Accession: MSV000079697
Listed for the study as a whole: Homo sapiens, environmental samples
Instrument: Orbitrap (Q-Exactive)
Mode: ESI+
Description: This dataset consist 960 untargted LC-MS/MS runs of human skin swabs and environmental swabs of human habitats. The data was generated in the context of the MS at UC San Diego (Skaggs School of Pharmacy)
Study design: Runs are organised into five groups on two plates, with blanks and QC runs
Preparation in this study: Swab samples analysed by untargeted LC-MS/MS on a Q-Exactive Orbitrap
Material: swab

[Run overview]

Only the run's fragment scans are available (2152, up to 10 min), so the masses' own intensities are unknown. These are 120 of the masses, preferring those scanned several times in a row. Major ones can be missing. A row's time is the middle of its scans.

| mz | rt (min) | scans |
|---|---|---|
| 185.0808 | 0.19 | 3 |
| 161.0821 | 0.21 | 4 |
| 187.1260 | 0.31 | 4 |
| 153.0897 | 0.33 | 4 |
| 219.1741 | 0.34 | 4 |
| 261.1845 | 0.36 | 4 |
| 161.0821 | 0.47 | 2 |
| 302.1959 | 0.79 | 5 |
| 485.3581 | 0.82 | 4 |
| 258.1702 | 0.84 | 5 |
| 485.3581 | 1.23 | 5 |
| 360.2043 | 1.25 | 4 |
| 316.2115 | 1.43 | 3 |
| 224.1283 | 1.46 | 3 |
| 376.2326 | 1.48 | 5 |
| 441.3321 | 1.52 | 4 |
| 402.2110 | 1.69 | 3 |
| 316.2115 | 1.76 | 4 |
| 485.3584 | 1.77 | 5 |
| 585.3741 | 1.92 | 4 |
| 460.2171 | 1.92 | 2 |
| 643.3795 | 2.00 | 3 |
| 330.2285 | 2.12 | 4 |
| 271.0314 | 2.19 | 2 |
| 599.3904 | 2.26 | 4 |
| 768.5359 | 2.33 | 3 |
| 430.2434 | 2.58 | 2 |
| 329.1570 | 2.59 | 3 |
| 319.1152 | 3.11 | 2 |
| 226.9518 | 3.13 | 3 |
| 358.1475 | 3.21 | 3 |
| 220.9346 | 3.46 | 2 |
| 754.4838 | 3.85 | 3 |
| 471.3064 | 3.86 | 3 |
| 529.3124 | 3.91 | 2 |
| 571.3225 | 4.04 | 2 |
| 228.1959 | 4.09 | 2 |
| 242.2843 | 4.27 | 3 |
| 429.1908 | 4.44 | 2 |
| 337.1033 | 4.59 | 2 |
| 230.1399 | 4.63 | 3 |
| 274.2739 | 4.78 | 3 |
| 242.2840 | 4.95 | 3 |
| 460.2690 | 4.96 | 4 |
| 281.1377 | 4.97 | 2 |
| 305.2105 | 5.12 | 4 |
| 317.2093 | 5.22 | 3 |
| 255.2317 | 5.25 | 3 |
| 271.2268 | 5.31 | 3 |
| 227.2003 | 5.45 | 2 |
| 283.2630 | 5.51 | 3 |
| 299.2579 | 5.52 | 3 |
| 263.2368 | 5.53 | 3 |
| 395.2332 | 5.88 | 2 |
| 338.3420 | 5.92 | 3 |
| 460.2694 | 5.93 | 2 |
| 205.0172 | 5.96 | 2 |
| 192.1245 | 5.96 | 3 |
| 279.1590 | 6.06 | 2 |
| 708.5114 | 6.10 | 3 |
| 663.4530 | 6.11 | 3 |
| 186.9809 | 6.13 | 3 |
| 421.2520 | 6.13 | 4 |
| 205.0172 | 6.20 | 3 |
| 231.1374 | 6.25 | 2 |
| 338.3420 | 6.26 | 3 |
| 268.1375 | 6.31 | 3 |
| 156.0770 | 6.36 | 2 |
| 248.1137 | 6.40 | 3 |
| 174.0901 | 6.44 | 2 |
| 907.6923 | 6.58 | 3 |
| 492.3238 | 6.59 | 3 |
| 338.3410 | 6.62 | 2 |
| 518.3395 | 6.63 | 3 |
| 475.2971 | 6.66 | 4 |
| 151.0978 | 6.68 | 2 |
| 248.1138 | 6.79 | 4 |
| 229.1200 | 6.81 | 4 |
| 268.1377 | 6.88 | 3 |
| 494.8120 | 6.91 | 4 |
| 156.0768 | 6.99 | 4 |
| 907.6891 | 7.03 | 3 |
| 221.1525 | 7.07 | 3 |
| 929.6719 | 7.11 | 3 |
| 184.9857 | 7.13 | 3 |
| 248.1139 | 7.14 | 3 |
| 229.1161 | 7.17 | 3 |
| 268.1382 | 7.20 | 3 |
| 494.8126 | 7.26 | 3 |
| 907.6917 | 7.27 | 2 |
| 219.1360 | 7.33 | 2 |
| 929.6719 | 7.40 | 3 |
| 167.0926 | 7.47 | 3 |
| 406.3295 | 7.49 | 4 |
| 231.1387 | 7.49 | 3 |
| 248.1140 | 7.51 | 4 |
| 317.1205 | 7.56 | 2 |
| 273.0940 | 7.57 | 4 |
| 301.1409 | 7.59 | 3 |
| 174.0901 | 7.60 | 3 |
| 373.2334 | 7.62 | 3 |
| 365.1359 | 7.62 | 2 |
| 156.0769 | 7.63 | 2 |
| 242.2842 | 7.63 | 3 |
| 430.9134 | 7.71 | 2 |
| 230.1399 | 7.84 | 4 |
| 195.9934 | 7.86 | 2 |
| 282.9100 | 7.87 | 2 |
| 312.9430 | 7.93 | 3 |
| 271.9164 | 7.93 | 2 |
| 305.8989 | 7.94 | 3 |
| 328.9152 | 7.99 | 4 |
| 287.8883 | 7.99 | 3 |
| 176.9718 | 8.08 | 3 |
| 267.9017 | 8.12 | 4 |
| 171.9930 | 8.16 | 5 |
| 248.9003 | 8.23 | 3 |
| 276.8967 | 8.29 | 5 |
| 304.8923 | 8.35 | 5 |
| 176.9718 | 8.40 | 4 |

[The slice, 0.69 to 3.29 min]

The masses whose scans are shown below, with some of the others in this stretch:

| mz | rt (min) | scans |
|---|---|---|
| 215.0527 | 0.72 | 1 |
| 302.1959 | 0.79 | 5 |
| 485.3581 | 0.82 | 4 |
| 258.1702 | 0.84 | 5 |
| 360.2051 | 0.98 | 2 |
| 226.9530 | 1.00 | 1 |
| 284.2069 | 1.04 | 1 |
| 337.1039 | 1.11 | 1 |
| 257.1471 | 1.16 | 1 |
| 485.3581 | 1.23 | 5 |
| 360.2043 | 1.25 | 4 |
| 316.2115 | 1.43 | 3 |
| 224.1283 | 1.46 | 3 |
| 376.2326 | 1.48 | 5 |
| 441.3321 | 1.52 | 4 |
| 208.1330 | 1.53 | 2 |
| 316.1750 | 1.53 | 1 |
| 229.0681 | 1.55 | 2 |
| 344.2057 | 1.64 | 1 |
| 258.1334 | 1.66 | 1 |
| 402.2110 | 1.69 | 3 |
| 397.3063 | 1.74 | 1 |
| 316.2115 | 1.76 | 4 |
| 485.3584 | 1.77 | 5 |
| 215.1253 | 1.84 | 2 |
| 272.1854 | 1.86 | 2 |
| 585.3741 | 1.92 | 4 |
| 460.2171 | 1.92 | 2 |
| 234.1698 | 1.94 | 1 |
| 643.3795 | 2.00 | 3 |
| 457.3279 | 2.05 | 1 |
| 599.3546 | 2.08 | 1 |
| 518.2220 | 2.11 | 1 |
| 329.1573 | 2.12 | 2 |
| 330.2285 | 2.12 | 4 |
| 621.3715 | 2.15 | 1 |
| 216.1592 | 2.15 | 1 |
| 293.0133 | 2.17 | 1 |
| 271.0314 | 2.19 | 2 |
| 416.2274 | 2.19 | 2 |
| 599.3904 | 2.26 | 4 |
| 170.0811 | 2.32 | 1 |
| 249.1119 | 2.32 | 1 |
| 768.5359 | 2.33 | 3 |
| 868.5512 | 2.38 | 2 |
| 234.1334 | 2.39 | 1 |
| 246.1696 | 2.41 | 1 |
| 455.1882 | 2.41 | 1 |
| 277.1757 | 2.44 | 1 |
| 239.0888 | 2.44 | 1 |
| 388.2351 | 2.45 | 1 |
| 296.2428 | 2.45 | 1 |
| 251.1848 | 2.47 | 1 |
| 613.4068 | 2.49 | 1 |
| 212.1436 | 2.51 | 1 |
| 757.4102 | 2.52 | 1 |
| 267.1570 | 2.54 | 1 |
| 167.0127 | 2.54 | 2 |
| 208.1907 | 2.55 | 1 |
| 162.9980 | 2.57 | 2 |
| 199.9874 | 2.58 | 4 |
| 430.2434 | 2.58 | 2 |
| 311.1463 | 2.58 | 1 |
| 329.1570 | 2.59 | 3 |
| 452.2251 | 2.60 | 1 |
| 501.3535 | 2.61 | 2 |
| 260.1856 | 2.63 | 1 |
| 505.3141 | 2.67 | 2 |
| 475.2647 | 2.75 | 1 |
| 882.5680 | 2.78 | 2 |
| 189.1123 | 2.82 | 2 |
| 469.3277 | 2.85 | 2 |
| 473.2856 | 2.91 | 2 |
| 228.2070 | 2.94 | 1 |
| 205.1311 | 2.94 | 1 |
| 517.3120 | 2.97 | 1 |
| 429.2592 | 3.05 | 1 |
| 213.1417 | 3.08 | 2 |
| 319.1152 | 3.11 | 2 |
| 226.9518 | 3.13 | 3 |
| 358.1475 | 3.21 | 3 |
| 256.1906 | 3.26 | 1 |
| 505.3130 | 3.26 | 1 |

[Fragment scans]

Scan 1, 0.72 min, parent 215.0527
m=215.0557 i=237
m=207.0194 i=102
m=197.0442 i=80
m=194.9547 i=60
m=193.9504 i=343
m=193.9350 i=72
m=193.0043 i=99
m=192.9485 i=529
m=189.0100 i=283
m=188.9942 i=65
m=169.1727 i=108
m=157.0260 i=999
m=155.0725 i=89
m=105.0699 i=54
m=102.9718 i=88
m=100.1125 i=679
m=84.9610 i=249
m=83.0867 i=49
Formula: undetermined. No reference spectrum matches.

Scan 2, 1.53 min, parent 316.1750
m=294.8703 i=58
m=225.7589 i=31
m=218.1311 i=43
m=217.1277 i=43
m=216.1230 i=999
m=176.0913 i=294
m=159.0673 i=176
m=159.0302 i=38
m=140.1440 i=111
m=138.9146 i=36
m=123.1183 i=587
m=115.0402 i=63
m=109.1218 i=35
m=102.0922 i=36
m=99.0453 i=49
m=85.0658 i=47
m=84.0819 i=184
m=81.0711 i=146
Precursor loses C6H8O6 to 140.1440. Low-mass fragments fit 140.1440 C9H18N+. Formula: undetermined. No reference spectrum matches.

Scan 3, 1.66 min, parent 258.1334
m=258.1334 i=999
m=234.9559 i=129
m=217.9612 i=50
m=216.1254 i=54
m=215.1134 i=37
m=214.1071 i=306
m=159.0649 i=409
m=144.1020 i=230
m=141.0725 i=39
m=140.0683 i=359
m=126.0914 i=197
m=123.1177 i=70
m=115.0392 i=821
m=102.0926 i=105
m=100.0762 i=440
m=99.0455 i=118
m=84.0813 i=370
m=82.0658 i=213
Ion formula probably C12H20NO5+. This ion alone may not settle the call. Confidence 0.76.
Assigned peaks: m/z 258.1334 precursor | m/z 214.1071 C10H16NO4+ (C2H4O lost) | m/z 159.0649 C7H11O4+ (C5H9NO lost) | m/z 123.1177 C9H15+ | m/z 115.0392 C5H7O3+

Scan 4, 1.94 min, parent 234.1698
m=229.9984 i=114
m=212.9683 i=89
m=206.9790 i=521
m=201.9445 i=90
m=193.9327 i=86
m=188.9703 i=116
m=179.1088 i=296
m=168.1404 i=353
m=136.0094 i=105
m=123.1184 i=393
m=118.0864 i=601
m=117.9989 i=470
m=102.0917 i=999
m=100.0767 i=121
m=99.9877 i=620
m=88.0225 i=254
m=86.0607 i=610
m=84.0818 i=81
Composition C11H24NO4+; not identified further. Some main peaks are unassigned, so the spectrum may be mixed.

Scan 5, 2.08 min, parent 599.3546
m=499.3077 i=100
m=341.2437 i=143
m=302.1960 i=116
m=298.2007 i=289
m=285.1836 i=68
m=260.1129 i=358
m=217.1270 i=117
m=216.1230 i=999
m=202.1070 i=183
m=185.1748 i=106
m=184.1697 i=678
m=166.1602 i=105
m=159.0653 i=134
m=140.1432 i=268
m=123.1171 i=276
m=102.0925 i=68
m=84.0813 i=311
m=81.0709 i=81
Low-mass fragments fit 140.1432 C9H18N+, 123.1171 C9H15+, 84.0813 C5H10N+. Often a marker: 84.0813 (lysine or pipecolate immonium); isomers are possible. Formula: undetermined. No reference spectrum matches.

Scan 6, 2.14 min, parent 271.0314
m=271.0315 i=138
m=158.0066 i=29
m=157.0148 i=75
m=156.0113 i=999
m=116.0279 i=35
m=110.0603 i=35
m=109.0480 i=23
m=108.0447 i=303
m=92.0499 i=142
Neutral formula C9H10N4O2S2 ([M+H]+); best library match sulfamethizole, SMILES Cc1nnc(NS(=O)(=O)c2ccc(N)cc2)s1. Compound class: Benzene and substituted derivatives.
Assigned peaks: m/z 271.0315 precursor | m/z 156.0113 C6H6NO2S+ (piece *S(=O)(=O)c1ccc(N)cc1) | m/z 116.0279 C3H6N3S+ | m/z 108.0447 C6H6NO+ | m/z 92.0499 C6H6N+ (piece *c1ccc(N)cc1)

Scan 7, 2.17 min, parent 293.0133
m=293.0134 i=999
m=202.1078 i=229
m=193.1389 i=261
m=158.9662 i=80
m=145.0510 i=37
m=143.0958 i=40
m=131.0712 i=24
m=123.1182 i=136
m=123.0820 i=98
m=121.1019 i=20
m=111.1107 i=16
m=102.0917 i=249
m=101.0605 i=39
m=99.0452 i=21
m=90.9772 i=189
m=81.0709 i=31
Elutes with scan 6, and the two masses fit one molecule, C9H10N4O2S2, as [M+H]+ there and [M+Na]+ here. So this ion is probably C9H10N4NaO2S2+.

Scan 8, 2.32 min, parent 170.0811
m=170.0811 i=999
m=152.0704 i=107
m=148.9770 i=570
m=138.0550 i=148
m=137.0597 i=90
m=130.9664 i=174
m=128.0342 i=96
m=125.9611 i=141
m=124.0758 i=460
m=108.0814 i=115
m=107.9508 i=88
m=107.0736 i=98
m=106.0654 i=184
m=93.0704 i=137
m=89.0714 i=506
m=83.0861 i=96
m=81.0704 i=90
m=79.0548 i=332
C8H12NO3+; most likely C8H11NO3 as [M+H]+. No structure assigned. Confidence 0.80.
Assigned peaks: m/z 170.0811 precursor | m/z 152.0704 C8H10NO2+ (H2O lost) | m/z 138.0550 C7H8NO2+ (CH4O lost) | m/z 128.0342 C5H6NO3+ (C3H6 lost) | m/z 124.0758 C7H10NO+ (CH2O2 lost) | m/z 108.0814 C7H10N+ (CH2O3 lost) | m/z 107.0736 C7H9N+• | m/z 106.0654 C7H8N+ (CH2O2 + H2O lost) | m/z 93.0704 C7H9+ (CH3NO3 lost) | m/z 83.0861 C6H11+ (C2HNO3 lost) | m/z 81.0704 C6H9+ (C2H3NO3 lost) | m/z 79.0548 C6H7+ (C2H5NO3 lost)

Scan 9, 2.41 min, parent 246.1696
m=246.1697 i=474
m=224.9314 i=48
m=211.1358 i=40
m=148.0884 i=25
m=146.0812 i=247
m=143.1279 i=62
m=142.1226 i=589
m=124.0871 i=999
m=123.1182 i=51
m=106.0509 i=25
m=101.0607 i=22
Composition C12H24NO4+; not identified further. A better scan would help confirm this.

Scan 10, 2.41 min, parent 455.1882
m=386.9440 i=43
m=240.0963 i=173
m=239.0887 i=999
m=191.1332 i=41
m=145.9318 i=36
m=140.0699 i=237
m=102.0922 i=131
[2M+Na]+ of C10H16O5, probably Lactone G (AA-DEG), O=C1CCCCC(=O)OCCOCCO1. This ion alone may not settle the call. Confidence 0.80.
Assigned peaks: m/z 239.0887 C10H16NaO5+

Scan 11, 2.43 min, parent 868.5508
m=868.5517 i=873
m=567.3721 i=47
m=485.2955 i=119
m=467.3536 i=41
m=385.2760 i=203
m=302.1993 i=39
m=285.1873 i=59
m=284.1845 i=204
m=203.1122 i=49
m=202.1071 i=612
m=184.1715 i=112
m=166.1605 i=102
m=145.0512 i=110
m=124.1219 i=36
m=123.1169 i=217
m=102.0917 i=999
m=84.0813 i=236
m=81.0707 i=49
Low-mass fragments fit 145.0512 C7H5N4+, 123.1169 C9H15+, 102.0917 C5H12NO+, 84.0813 C5H10N+. Often a marker: 84.0813 (lysine or pipecolate immonium); isomers are possible. Formula: undetermined. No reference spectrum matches.

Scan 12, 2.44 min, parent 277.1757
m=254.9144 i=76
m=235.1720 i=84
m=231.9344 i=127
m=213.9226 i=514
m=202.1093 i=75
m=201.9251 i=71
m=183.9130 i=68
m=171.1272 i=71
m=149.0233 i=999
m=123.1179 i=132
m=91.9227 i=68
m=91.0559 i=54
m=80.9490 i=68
Ion formula probably C12H25N2O5+. This ion alone may not settle the call. Confidence 0.62.
Assigned peaks: m/z 149.0233 C8H5O3+ | m/z 123.1179 C9H15+

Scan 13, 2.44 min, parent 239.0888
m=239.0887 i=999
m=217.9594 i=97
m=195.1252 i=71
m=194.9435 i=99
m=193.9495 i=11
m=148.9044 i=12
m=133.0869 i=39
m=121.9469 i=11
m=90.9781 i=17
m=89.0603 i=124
Appears at about the same time as scan 10, and together they fit one molecule, C10H16O5, as [2M+Na]+ there and [M+Na]+ here. The ion is then C10H16NaO5+.

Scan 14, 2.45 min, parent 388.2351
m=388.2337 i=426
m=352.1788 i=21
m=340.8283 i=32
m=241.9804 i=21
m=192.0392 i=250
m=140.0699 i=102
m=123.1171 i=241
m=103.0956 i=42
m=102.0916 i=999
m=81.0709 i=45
Low-mass fragments fit 123.1171 C9H15+, 102.0916 C5H12NO+. Formula: undetermined. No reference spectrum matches.

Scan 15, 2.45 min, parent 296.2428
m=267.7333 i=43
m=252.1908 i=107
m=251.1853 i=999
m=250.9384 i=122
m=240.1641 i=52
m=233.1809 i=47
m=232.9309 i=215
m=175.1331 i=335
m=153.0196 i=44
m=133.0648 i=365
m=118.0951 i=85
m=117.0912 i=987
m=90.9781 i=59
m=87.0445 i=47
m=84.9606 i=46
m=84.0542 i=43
C14H34NO5+; most likely C14H30O5 as [M+NH4]+. No structure assigned. Confidence 0.81. Class: Organooxygen compounds. A better scan would help confirm this.
Possible structures for C14H30O5 [M+NH4]+ (probability): 0.18 CCOCC(C)OCC(C)OCC(C)OCC(C)O | 0.05 2-[2-[2-(2-ethoxypropoxy)propoxy]propoxy]propan-1-ol, CCOC(C)COC(C)COC(C)COC(C)CO | 0.77 not listed
Assigned peaks: m/z 251.1853 C12H27O5+ (C2H7N lost) | m/z 117.0912 C6H13O2+ | m/z 87.0445 C4H7O2+

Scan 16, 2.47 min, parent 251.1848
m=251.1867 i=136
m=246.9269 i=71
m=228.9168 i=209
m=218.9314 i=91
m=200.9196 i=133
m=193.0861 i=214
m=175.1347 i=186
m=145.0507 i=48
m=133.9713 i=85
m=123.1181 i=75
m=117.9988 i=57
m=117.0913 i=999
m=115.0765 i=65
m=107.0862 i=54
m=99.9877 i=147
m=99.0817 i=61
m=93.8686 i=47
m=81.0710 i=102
Ion formula probably C12H27O5+. Confidence 0.69.
Possible structures for C12H26O5 [M+H]+ (probability): 0.18 Tetrapropylene glycol, CC(O)COC(C)COC(C)COC(C)CO | 0.04 CC(O)COC(C)COCC(C)OCC(C)O | 0.03 3-[3-[3-(3-hydroxypropoxy)propoxy]propoxy]propan-1-ol, OCCCOCCCOCCCOCCCO | 0.03 CC(O)COCC(C)OC(C)COCC(C)O | 0.72 not listed
Assigned peaks: m/z 251.1867 precursor | m/z 123.1181 C9H15+ | m/z 117.0913 C6H13O2+ | m/z 115.0765 C6H11O2+ | m/z 107.0862 C8H11+ | m/z 99.0817 C6H11O+ | m/z 81.0710 C6H9+

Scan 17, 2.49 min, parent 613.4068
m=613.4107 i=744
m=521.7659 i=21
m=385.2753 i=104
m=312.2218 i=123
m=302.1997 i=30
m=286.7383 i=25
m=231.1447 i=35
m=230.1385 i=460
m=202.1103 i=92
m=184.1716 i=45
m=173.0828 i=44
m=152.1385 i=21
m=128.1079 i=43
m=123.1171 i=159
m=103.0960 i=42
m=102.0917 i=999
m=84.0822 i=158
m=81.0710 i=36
C32H57N2O9+; most likely C32H56N2O9 as [M+H]+. No structure assigned. Confidence 0.75. Class: Carboxylic acids and derivatives.
Possible structures for C32H56N2O9 [M+H]+ (probability): 0.16 CCOC(=O)CCC(=O)OCCN1C(C)(C)CC(OC(=O)CCC(=O)OC2CC(C)(C)N(CCO)C(C)(C)C2)CC1(C)C (in silico) | 0.84 not listed
Assigned peaks: m/z 613.4107 precursor | m/z 230.1385 C11H20NO4+ | m/z 128.1079 C7H14NO+ | m/z 123.1171 C9H15+ | m/z 102.0917 C5H12NO+

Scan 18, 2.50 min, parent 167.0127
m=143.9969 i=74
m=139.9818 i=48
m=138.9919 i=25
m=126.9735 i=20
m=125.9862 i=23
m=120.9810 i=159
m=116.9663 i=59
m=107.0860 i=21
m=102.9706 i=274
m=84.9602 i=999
Likely inorganic or metal-containing ion. Confidence 0.80.

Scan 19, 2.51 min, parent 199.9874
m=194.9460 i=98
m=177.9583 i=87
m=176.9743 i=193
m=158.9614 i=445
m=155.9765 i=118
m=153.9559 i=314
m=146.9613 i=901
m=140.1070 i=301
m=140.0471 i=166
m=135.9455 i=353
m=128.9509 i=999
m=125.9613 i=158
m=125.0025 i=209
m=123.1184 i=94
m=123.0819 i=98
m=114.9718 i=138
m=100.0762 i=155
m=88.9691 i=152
Likely inorganic or metal-containing ion. Confidence 0.80.

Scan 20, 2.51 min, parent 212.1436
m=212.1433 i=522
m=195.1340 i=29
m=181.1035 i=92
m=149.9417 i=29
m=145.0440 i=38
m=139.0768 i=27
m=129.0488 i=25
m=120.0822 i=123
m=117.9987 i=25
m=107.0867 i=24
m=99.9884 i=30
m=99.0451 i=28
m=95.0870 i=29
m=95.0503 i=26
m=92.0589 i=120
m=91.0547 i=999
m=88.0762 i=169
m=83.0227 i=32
Composition C15H18N+; not identified further. A better scan would help confirm this. Confidence 0.93.
Assigned peaks: m/z 212.1433 precursor | m/z 91.0547 C7H7+

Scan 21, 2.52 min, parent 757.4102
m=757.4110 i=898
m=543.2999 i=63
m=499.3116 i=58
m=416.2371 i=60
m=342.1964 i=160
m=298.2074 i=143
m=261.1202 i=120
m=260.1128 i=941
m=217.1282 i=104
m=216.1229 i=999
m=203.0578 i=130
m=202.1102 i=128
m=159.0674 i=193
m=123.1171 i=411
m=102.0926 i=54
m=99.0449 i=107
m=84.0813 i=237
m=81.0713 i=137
Low-mass fragments fit 123.1171 C9H15+, 99.0449 C5H7O2+, 84.0813 C5H10N+. Often a marker: 84.0813 (lysine or pipecolate immonium); isomers are possible. Formula: undetermined. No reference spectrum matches.

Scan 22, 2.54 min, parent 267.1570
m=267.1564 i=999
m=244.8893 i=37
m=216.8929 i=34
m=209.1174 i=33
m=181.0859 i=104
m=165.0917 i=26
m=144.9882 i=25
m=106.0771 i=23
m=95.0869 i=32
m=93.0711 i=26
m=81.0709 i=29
Composition C13H24NaO4+; not identified further. A better scan would help confirm this.

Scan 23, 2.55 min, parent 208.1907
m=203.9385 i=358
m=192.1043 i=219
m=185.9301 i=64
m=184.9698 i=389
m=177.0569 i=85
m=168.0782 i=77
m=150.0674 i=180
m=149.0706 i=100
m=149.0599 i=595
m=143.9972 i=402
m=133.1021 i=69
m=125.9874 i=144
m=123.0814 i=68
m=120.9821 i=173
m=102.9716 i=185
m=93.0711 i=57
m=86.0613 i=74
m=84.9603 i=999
Ion formula probably C10H26NO3+. The call may need more than this one scan. Some main peaks are unassigned, so the spectrum may be mixed.

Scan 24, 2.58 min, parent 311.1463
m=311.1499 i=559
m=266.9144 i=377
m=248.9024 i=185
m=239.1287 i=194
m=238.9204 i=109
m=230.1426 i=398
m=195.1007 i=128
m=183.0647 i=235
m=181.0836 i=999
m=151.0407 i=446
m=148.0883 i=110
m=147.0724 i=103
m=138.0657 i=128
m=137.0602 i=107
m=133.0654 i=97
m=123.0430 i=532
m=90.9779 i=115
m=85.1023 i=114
Formula: undetermined. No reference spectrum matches.

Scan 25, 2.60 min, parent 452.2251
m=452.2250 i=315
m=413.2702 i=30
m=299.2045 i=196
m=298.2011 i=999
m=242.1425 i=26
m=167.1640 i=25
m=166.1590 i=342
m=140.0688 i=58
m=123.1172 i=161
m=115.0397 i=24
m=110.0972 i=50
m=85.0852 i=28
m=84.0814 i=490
[M+Na]+ of C21H35NO8; best candidate, uncertain: COC(=O)CCC(=O)OCCN1C(C)(C)CC(OC(=O)CCC(=O)OC)CC1(C)C. Confidence 0.52.
Possible structures for C21H35NO8 [M+Na]+ (probability): 0.52 COC(=O)CCC(=O)OCCN1C(C)(C)CC(OC(=O)CCC(=O)OC)CC1(C)C | 0.48 not listed
Assigned peaks: m/z 452.2250 precursor | m/z 298.2011 C16H28NO4+ | m/z 166.1590 C11H20N+ | m/z 140.0688 C5H11NNaO2+ | m/z 123.1172 C9H15+ | m/z 110.0972 C7H12N+ | m/z 84.0814 C5H10N+

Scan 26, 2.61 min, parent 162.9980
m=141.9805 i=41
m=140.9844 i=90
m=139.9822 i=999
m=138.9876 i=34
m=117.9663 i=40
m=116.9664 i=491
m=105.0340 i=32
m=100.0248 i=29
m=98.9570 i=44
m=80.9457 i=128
Likely inorganic or metal-containing ion. Confidence 0.80.

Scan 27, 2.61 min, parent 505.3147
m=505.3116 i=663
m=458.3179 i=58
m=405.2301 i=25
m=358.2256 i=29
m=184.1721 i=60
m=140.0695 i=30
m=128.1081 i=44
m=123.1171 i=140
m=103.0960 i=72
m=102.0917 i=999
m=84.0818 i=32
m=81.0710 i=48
Low-mass fragments fit 123.1171 C9H15+, 102.0917 C5H12NO+. Formula: undetermined. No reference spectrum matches.

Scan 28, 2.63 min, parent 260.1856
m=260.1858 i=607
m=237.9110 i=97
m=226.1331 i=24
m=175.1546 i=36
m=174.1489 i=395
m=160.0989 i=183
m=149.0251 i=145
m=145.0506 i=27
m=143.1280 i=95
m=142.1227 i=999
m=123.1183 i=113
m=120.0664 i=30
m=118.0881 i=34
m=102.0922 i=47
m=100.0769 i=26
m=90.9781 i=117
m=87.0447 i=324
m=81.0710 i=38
Ion formula probably C13H26NO4+. Confidence 0.89.
Assigned peaks: m/z 260.1858 precursor | m/z 174.1489 C9H20NO2+ (C4H6O2 lost) | m/z 142.1227 C8H16NO+ | m/z 102.0922 C5H12NO+ | m/z 87.0447 C4H7O2+

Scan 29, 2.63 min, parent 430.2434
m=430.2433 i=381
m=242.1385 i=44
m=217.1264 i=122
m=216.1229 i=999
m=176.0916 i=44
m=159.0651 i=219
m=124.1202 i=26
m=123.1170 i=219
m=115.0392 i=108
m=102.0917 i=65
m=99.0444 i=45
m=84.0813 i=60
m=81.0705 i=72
Comes out with scan 25, and the two masses fit one molecule, C21H35NO8, as [M+Na]+ there and [M+H]+ here. [M+H]+ of C21H35NO8, probably COC(=O)CCC(=O)OCCN1C(C)(C)CC(OC(=O)CCC(=O)OC)CC1(C)C. Confidence 0.78. Class: Carboxylic acids and derivatives.
Possible structures for C21H35NO8 [M+H]+ (probability): 0.78 COC(=O)CCC(=O)OCCN1C(C)(C)CC(OC(=O)CCC(=O)OC)CC1(C)C | 0.22 not listed
Assigned peaks: m/z 430.2433 precursor | m/z 242.1385 C12H20NO4+ | m/z 216.1229 C10H18NO4+ | m/z 176.0916 C7H14NO4+ | m/z 159.0651 C7H11O4+ (piece *CCOC(=O)CCC(=O)OC) | m/z 123.1170 C9H15+ | m/z 115.0392 C5H7O3+ (piece *C(=O)CCC(=O)OC) | m/z 102.0917 C5H12NO+ | m/z 99.0444 C5H7O2+ | m/z 84.0813 C5H10N+ tetrahydropyridinium (piperidine type) | m/z 81.0705 C6H9+

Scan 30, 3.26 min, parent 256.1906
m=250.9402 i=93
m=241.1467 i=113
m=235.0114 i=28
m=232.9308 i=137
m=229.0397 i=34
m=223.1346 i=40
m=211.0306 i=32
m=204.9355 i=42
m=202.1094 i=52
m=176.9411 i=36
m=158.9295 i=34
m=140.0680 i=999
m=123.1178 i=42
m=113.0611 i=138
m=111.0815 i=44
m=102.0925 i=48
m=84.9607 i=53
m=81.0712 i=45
Ion formula probably C14H26NO3+. Some main peaks are unassigned, so the spectrum may be mixed.

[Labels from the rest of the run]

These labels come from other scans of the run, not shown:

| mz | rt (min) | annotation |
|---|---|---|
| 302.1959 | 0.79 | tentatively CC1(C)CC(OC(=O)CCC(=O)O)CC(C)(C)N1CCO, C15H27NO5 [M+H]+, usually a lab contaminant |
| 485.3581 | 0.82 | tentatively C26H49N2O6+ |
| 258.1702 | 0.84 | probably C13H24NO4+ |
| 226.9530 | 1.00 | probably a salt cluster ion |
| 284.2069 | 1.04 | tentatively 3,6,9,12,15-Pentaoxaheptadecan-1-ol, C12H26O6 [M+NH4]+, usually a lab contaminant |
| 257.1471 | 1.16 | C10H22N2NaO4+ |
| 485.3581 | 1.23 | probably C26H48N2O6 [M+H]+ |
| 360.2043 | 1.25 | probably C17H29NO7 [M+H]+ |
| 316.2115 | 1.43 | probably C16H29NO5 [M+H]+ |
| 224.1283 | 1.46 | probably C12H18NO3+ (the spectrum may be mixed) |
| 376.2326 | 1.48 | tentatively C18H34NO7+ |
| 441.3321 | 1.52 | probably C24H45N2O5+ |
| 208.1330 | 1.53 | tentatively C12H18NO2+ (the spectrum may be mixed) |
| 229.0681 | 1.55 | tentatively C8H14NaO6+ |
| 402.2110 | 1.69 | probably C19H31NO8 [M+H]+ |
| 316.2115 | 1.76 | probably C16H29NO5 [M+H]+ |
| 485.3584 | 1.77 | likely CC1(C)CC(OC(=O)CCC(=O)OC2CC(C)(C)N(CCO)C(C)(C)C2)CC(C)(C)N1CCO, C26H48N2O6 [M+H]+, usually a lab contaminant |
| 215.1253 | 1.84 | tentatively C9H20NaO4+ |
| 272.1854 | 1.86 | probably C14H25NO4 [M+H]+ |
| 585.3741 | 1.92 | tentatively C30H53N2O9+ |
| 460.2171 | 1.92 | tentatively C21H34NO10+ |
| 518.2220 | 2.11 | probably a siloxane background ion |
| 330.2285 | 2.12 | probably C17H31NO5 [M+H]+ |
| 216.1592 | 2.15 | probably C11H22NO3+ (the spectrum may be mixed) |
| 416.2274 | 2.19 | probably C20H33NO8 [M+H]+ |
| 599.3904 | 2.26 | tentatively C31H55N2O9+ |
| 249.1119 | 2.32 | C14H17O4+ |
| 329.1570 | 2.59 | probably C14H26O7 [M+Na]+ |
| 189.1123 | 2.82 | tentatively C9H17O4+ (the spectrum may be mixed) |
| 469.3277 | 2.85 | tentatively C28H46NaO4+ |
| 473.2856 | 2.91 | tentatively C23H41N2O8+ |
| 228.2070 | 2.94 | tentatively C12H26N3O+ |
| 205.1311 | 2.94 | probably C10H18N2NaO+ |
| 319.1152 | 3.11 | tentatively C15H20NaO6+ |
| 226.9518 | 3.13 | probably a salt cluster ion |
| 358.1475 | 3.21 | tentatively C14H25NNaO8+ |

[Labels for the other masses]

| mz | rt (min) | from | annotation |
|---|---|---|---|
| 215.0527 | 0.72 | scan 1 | unlabelled |
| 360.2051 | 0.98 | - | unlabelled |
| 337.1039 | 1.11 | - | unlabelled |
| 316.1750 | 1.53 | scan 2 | unlabelled |
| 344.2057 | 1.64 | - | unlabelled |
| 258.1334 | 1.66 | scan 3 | tentatively C12H20NO5+ |
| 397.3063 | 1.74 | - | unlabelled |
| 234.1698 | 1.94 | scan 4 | probably C11H24NO4+ (the spectrum may be mixed) |
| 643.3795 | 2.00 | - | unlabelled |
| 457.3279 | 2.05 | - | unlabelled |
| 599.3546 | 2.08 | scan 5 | unlabelled |
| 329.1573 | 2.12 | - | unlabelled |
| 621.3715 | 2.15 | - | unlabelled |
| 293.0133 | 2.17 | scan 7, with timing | probably [M+Na]+ of the molecule that gives 271.0314 (putatively sulfamethizole), often an added standard |
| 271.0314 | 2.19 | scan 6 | putatively sulfamethizole, C9H10N4O2S2 [M+H]+, often an added standard |
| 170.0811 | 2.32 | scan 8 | probably C8H11NO3 [M+H]+ |
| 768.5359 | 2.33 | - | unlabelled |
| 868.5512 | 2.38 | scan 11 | unlabelled |
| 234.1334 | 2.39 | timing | probably [M+NH4]+ of the molecule that gives 455.1882 (likely Lactone G (AA-DEG)), usually a lab contaminant |
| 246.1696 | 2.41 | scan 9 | probably C12H24NO4+ |
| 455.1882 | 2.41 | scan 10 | likely Lactone G (AA-DEG), C10H16O5 [2M+Na]+, usually a lab contaminant |
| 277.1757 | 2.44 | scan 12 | tentatively C12H25N2O5+ |
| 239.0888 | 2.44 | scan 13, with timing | probably [M+Na]+ of the molecule that gives 455.1882 (likely Lactone G (AA-DEG)), usually a lab contaminant |
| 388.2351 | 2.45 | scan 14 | unlabelled |
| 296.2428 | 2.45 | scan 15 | probably C14H30O5 [M+NH4]+ |
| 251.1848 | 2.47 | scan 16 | tentatively C12H27O5+ |
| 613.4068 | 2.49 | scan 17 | probably C32H56N2O9 [M+H]+ |
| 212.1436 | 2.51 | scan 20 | probably C15H18N+ |
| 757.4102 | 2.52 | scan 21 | unlabelled |
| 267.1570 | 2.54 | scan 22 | probably C13H24NaO4+ |
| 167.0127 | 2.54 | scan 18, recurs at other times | probably an inorganic or metal-containing ion (perhaps background, or a peak's tail) |
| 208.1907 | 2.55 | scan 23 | tentatively C10H26NO3+ (the spectrum may be mixed) |
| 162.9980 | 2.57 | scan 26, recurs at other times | probably an inorganic or metal-containing ion (perhaps background, or a peak's tail) |
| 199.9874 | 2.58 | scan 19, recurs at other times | probably an inorganic or metal-containing ion (perhaps background, or a peak's tail) |
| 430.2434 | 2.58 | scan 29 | likely COC(=O)CCC(=O)OCCN1C(C)(C)CC(OC(=O)CCC(=O)OC)CC1(C)C, C21H35NO8 [M+H]+, usually a lab contaminant |
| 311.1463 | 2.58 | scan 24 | unlabelled |
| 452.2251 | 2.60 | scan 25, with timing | probably [M+Na]+ of the molecule that gives 430.2434 (C21H35NO8), usually a lab contaminant |
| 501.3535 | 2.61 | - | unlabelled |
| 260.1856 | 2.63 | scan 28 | tentatively C13H26NO4+ |
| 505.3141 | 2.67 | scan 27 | unlabelled |
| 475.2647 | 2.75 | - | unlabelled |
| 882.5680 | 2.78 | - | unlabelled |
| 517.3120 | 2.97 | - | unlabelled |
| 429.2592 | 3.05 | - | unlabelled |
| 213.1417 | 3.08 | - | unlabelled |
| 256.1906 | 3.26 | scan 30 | tentatively C14H26NO3+ (the spectrum may be mixed) |
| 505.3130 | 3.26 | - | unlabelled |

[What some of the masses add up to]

- At 2.19 min, 2 masses probably come from one molecule, putatively sulfamethizole (C9H10N4O2S2), often an added standard: 271.0314 [M+H]+ and 293.0133 [M+Na]+.
- At 2.41 min, 3 masses probably come from one molecule, likely Lactone G (AA-DEG) (C10H16O5), usually a lab contaminant: 455.1882 [2M+Na]+, 239.0888 [M+Na]+ and 234.1334 [M+NH4]+.
- At 2.58 min, 2 masses probably come from one molecule, likely COC(=O)CCC(=O)OCCN1C(C)(C)CC(OC(=O)CCC(=O)OC)CC1(C)C (C21H35NO8), usually a lab contaminant: 430.2434 [M+H]+ and 452.2251 [M+Na]+.